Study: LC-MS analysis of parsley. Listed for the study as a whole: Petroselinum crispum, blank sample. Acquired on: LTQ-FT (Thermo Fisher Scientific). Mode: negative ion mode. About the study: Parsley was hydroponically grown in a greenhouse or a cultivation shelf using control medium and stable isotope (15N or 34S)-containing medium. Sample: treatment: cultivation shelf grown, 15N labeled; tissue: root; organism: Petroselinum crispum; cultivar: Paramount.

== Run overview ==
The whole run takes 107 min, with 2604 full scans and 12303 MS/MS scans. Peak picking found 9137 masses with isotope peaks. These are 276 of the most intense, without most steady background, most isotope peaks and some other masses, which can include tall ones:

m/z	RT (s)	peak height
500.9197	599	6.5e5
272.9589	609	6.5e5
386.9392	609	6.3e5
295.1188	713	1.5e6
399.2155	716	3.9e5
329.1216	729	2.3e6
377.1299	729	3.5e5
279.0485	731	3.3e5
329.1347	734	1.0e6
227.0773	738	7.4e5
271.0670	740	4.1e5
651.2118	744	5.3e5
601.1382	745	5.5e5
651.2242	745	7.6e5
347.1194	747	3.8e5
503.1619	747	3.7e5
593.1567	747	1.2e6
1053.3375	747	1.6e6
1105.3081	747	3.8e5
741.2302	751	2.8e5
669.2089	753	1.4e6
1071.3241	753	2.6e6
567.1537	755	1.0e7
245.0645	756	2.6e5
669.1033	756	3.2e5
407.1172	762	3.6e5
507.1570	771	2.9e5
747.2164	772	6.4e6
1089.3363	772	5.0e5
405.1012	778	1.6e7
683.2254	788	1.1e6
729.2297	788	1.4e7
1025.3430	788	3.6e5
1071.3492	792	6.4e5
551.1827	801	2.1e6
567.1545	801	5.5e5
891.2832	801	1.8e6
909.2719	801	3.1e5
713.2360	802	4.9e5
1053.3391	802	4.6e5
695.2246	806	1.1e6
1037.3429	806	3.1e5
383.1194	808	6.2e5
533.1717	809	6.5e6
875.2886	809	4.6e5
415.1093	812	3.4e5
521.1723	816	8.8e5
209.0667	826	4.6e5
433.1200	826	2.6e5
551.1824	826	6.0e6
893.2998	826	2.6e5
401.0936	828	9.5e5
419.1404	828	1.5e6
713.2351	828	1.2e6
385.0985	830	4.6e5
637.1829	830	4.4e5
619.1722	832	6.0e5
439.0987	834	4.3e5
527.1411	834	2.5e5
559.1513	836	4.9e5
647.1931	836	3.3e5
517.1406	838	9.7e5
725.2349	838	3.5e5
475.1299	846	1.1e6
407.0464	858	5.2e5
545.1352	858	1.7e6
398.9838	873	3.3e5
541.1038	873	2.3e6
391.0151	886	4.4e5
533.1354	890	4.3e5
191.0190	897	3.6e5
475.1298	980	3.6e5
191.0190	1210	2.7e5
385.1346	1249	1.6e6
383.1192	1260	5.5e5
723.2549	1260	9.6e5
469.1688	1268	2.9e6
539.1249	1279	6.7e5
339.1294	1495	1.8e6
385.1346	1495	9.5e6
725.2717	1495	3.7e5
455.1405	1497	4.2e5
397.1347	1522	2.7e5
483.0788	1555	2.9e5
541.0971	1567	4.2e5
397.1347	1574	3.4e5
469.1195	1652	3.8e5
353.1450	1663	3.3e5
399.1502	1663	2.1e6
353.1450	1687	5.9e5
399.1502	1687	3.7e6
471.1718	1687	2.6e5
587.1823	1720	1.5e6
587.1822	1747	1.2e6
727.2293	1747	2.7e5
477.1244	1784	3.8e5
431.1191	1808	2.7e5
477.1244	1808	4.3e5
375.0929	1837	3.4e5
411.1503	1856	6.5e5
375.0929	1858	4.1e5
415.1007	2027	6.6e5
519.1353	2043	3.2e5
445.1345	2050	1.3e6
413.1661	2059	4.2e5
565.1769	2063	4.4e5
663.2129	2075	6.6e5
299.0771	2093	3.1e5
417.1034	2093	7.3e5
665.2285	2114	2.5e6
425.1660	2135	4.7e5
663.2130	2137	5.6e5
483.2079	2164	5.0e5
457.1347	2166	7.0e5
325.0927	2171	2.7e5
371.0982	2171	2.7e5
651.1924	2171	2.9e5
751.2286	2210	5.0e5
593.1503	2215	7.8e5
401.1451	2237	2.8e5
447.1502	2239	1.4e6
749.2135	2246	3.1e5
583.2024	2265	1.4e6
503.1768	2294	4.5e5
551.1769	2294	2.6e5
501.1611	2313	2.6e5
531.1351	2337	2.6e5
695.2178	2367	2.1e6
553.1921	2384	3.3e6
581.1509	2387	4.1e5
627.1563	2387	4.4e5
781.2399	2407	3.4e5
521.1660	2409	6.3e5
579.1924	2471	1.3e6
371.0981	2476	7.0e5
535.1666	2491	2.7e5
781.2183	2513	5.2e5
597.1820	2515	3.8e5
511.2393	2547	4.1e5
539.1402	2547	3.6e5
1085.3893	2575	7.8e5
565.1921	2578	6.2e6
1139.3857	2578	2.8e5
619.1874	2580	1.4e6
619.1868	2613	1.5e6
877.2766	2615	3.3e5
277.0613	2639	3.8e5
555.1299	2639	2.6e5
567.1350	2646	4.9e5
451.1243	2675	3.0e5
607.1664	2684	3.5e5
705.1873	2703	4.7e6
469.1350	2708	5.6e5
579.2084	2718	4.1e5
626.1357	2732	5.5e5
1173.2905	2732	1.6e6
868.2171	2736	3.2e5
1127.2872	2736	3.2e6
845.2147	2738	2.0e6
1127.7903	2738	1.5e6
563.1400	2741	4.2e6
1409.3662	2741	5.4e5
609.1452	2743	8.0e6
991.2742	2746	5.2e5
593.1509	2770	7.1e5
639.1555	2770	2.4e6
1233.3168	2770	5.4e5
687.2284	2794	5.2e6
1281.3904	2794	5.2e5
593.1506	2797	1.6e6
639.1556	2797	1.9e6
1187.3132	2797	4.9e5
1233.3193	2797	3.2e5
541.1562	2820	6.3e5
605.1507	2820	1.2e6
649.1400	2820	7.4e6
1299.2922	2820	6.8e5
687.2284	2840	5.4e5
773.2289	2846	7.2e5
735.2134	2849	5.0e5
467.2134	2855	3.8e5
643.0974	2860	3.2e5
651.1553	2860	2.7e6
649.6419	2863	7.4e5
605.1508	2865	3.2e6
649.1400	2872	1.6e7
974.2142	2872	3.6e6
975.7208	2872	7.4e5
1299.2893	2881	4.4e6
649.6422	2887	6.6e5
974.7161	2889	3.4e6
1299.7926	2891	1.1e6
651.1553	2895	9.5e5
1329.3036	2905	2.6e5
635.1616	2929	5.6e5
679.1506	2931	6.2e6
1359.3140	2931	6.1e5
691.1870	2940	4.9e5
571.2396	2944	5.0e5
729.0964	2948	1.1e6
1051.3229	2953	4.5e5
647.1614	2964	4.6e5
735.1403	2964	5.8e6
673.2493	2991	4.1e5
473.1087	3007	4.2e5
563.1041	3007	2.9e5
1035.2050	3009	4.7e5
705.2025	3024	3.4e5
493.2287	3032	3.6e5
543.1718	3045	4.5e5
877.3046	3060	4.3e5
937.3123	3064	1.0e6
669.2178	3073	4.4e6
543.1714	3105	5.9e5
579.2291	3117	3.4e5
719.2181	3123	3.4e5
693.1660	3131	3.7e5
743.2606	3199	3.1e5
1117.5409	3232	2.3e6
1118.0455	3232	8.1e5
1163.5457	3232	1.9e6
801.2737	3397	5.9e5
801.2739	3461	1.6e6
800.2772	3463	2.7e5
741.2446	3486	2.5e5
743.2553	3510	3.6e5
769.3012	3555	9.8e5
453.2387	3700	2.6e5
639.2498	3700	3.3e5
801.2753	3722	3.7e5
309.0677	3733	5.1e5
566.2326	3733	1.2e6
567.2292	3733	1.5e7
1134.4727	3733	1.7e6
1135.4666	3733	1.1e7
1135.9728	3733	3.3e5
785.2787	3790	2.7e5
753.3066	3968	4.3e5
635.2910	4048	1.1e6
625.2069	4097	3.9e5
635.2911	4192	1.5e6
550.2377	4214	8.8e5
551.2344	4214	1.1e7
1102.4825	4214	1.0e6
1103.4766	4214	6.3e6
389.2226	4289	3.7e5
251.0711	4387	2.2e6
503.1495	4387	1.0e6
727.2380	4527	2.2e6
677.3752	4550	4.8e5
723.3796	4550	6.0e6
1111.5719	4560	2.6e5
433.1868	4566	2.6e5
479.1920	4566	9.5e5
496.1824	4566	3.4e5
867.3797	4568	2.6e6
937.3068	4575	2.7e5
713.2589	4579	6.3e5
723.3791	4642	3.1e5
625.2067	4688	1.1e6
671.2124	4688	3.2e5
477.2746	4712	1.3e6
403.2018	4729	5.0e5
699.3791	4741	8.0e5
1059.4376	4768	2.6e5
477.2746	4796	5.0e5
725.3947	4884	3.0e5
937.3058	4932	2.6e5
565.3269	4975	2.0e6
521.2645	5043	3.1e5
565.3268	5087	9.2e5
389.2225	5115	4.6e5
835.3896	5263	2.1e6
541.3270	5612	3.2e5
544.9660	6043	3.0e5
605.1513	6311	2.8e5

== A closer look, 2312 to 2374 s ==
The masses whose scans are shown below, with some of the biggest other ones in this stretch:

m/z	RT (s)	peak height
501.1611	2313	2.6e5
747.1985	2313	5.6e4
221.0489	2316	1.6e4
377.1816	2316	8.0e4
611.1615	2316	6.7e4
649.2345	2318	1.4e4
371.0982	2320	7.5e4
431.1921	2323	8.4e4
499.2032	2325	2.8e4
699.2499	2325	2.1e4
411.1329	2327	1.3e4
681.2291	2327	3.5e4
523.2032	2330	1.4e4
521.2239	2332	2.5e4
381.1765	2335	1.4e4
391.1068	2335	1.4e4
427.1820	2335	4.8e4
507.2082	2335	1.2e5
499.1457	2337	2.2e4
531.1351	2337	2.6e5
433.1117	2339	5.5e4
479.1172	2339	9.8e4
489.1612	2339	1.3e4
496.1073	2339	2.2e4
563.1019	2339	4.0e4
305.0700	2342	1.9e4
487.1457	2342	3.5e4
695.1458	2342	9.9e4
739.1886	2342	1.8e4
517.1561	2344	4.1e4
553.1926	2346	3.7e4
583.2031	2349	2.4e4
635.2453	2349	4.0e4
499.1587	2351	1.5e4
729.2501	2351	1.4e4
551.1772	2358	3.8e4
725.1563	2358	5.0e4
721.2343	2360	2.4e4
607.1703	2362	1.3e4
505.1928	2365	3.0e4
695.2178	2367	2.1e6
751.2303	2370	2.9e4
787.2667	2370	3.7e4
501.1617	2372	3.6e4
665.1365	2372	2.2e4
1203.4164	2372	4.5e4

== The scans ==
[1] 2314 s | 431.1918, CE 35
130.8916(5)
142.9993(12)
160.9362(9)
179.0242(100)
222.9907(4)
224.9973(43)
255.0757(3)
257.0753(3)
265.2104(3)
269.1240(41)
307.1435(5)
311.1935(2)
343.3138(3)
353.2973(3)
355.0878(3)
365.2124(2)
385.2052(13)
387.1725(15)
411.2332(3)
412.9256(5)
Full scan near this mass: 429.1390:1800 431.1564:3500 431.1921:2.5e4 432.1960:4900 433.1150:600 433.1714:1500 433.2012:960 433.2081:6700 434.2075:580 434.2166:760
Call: Best ion formula, uncertain: C20H31O10-. This scan alone may not settle the call. Much of the strong signal is not assigned to this ion.

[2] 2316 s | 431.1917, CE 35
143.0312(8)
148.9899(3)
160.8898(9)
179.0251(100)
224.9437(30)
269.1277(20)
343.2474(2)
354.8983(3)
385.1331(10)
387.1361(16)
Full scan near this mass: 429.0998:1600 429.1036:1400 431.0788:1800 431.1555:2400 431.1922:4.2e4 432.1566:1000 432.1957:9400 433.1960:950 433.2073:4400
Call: Best ion formula, uncertain: C20H31O10-. This scan alone may not settle the call. Much of the strong signal is not assigned to this ion.

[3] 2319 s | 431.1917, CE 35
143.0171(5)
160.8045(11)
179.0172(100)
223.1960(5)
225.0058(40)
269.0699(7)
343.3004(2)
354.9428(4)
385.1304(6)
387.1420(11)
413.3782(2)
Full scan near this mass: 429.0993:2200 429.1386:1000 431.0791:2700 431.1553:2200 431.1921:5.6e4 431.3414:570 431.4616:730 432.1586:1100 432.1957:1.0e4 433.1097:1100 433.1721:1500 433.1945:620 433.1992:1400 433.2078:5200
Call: Best ion formula, uncertain: C20H31O10-. This scan alone may not settle the call. Much of the strong signal is not assigned to this ion.

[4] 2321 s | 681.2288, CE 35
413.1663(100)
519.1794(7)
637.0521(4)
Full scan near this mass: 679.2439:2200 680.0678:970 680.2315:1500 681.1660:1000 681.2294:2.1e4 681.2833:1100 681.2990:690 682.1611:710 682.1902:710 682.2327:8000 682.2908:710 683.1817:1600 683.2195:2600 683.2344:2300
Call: Candidate ion formulas, none certain: C26H41N4O15S- 0.14; C34H37N2O13- 0.08.

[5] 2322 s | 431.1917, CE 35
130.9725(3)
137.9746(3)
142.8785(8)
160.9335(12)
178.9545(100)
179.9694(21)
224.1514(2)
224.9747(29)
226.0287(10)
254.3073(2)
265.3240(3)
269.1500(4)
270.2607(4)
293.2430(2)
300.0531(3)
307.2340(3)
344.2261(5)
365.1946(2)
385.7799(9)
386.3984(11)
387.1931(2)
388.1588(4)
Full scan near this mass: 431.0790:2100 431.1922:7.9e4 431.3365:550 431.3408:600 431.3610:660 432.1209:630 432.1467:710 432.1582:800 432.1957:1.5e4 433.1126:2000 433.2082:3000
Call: Best ion formula, uncertain: C20H31O10-. This scan alone may not settle the call. Much of the strong signal is not assigned to this ion.

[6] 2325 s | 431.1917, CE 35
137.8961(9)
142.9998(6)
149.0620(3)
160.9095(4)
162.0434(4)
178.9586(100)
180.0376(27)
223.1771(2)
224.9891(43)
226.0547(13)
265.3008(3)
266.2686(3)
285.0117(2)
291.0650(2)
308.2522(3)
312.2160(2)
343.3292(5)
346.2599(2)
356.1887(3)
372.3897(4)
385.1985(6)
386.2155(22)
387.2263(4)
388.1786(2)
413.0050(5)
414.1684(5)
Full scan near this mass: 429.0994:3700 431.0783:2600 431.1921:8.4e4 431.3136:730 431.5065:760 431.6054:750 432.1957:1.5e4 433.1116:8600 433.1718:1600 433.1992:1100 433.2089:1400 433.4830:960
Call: Best ion formula, uncertain: C20H31O10-. This scan alone may not settle the call. Much of the strong signal is not assigned to this ion.

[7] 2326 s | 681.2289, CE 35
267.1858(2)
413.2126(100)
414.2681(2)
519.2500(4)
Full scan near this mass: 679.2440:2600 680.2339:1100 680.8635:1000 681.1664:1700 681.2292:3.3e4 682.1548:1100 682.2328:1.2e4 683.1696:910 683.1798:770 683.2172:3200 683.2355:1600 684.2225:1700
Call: Candidate ion formulas, none certain: C34H37N2O13- 0.19.

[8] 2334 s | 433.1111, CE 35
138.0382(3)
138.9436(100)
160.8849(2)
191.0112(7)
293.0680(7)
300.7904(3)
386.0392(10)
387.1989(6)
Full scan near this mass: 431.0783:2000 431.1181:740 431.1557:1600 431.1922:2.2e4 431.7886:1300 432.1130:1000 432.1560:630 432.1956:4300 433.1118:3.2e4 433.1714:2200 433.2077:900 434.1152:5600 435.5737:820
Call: Candidate ion formulas, none certain: C15H22N4O9P- 0.16.

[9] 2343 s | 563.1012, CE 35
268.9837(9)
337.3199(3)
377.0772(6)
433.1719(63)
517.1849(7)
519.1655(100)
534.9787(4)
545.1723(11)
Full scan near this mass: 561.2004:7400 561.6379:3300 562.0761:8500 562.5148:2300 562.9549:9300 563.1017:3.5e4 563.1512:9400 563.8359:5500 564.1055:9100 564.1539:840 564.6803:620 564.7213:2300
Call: Best ion formula, uncertain: C23H22F3O13-. Another ion of the same compound would help confirm this. Much of the strong signal is not assigned to this ion.

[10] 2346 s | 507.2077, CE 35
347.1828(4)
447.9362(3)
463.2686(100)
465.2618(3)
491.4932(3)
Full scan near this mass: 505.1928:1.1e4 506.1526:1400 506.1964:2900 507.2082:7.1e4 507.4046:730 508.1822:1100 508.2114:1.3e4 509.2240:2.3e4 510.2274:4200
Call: Best ion formula, uncertain: C22H35O13-. This scan alone may not settle the call. Much of the strong signal is not assigned to this ion.

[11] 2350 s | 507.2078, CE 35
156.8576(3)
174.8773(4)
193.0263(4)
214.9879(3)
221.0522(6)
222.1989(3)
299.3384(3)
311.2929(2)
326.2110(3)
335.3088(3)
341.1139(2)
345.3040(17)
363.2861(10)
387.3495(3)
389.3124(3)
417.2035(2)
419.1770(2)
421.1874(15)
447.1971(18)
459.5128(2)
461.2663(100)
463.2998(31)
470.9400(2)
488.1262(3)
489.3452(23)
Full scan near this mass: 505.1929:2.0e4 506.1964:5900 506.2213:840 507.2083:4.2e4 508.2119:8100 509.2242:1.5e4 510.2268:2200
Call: Best ion formula, uncertain: C22H35O13-. This scan alone may not settle the call. Much of the strong signal is not assigned to this ion.

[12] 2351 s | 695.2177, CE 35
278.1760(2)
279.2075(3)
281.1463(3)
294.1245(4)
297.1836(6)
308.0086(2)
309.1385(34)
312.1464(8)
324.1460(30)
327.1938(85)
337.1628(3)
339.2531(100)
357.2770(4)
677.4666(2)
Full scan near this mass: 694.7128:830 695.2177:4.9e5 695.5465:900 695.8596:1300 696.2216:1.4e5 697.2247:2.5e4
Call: Candidate ion formulas, none certain: C26H40N4O16P- 0.10.

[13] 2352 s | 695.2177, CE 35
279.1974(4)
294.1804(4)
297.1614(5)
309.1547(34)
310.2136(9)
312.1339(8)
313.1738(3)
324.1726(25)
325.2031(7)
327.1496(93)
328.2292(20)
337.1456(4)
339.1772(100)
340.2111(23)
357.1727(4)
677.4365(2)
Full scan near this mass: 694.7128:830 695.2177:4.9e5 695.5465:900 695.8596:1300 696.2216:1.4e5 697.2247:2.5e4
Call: Candidate ion formulas, none certain: C26H40N4O16P- 0.08.

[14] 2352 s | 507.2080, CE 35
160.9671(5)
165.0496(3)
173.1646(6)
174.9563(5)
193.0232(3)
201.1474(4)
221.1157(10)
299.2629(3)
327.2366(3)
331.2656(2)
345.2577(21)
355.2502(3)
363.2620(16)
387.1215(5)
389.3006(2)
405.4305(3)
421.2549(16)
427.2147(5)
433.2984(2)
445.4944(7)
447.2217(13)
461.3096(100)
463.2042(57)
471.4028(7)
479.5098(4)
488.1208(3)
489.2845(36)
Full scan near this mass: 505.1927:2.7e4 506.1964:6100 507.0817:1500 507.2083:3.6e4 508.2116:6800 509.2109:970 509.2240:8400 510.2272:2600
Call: Best ion formula, uncertain: C22H35O13-. This scan alone may not settle the call. Much of the strong signal is not assigned to this ion.

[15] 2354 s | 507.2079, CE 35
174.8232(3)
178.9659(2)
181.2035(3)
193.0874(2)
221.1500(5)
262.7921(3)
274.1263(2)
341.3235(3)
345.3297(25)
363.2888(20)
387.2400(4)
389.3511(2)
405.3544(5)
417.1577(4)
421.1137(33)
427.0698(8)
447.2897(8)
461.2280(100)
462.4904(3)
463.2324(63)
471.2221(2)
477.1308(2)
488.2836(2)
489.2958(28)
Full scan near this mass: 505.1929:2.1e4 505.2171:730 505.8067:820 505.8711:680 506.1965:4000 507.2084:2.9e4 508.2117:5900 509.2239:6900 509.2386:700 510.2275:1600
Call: Best ion formula, uncertain: C22H35O13-. This scan alone may not settle the call. Much of the strong signal is not assigned to this ion.

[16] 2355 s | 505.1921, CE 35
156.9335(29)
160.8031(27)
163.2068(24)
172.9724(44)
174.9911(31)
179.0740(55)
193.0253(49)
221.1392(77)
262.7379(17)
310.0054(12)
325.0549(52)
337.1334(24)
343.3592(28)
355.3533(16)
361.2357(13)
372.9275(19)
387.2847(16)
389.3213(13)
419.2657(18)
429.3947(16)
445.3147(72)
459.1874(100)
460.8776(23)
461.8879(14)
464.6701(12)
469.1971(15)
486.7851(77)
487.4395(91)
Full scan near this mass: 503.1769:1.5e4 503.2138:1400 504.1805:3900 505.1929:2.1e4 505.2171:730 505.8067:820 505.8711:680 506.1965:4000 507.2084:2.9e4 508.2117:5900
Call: Best ion formula, uncertain: C22H33O13-. Much of the strong signal is not assigned to this ion.

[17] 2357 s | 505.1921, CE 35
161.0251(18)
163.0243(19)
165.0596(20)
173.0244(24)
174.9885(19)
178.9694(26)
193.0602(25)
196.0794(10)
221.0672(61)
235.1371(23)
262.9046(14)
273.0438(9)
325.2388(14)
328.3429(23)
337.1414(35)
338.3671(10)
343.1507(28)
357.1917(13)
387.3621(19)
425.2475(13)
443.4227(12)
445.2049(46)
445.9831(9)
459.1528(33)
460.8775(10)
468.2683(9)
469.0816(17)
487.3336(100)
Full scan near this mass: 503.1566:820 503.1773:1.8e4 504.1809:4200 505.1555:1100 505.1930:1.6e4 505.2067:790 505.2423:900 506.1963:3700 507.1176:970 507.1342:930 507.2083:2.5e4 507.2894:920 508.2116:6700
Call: Best ion formula, uncertain: C22H33O13-. Much of the strong signal is not assigned to this ion.

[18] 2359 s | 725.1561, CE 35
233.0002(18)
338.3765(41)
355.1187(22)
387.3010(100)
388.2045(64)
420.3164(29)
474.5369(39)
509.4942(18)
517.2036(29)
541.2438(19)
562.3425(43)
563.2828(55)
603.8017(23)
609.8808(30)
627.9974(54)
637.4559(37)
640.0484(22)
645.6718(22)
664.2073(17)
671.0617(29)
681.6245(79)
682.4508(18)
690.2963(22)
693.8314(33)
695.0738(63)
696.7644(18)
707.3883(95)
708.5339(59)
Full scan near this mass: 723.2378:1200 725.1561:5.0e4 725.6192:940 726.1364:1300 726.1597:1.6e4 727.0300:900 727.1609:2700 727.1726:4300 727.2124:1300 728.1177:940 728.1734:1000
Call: Best ion formula, uncertain: C31H33O20-. This scan alone may not settle the call. Much of the strong signal is not assigned to this ion.

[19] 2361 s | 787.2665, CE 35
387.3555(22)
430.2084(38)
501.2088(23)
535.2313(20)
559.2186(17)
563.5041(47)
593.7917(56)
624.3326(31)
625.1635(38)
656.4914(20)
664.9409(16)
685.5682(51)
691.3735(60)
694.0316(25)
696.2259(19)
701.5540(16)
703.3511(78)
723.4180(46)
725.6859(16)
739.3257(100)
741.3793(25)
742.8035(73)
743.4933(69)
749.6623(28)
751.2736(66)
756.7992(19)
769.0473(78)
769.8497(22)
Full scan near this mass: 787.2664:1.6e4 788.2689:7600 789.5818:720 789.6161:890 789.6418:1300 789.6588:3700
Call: Best ion formula, uncertain: C35H47O20-. Much of the strong signal is not assigned to this ion.

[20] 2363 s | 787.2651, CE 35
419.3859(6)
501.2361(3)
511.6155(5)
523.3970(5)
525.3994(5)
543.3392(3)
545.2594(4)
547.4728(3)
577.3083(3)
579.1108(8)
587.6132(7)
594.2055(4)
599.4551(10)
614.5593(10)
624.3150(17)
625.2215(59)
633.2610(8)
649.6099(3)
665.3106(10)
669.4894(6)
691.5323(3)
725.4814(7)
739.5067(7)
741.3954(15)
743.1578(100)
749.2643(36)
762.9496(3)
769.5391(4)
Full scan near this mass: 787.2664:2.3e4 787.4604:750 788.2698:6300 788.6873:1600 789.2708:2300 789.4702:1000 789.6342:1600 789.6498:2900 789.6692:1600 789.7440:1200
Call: Best ion formula, uncertain: C35H47O20-. Much of the strong signal is not assigned to this ion.

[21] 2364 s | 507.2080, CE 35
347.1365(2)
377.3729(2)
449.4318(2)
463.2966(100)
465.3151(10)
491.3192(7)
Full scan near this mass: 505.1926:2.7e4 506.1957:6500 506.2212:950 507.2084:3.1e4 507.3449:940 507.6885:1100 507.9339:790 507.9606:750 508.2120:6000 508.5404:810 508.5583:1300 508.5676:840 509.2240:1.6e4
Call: Best ion formula, uncertain: C22H35O13-. This scan alone may not settle the call. Much of the strong signal is not assigned to this ion.

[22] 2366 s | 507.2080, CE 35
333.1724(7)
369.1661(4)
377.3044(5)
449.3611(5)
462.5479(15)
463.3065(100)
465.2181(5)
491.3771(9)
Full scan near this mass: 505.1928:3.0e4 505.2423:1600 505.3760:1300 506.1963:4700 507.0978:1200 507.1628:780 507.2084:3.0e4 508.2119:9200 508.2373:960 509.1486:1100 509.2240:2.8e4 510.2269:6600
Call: Best ion formula, uncertain: C22H35O13-. This scan alone may not settle the call. Much of the strong signal is not assigned to this ion.

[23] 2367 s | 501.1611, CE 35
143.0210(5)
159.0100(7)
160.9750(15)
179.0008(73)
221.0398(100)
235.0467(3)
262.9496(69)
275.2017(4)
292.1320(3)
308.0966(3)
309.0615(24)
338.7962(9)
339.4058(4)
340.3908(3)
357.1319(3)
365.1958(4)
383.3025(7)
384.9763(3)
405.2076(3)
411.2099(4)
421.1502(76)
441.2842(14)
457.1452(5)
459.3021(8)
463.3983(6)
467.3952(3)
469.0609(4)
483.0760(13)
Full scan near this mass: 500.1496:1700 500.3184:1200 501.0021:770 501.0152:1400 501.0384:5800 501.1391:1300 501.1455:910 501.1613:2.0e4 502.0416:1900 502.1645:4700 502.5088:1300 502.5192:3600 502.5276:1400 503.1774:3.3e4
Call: Best ion formula, uncertain: C22H29O13-.
Fragment ions: 421.1502: C21H25O9- loss of CH4O4; 309.0615: C14H13O8-

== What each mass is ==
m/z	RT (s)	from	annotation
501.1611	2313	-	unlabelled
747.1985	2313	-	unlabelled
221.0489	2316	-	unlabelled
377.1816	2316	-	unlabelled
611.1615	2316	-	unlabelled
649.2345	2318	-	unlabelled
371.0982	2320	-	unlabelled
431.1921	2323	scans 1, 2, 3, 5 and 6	tentatively C20H31O10- (the spectrum may be mixed)
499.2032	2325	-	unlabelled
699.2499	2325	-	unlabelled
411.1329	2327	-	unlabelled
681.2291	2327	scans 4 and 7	unlabelled
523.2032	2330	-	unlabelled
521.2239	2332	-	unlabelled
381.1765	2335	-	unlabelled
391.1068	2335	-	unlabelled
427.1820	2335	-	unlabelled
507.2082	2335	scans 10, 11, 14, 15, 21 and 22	tentatively C22H35O13- (the spectrum may be mixed)
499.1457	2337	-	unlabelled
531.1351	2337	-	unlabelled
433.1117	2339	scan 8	unlabelled
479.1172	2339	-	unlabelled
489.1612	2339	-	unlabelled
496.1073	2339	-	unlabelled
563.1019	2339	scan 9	tentatively C23H22F3O13- (the spectrum may be mixed)
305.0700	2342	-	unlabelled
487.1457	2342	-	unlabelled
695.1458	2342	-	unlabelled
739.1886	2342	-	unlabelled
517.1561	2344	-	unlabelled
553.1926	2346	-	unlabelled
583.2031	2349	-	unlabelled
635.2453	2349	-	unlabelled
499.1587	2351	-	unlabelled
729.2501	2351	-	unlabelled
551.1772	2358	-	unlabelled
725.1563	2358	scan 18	tentatively C31H33O20- (the spectrum may be mixed)
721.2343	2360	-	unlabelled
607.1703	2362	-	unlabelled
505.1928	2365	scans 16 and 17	tentatively C22H33O13- (the spectrum may be mixed)
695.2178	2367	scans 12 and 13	unlabelled
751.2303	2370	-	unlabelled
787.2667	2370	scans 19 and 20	tentatively C35H47O20- (the spectrum may be mixed)
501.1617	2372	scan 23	tentatively C22H29O13-
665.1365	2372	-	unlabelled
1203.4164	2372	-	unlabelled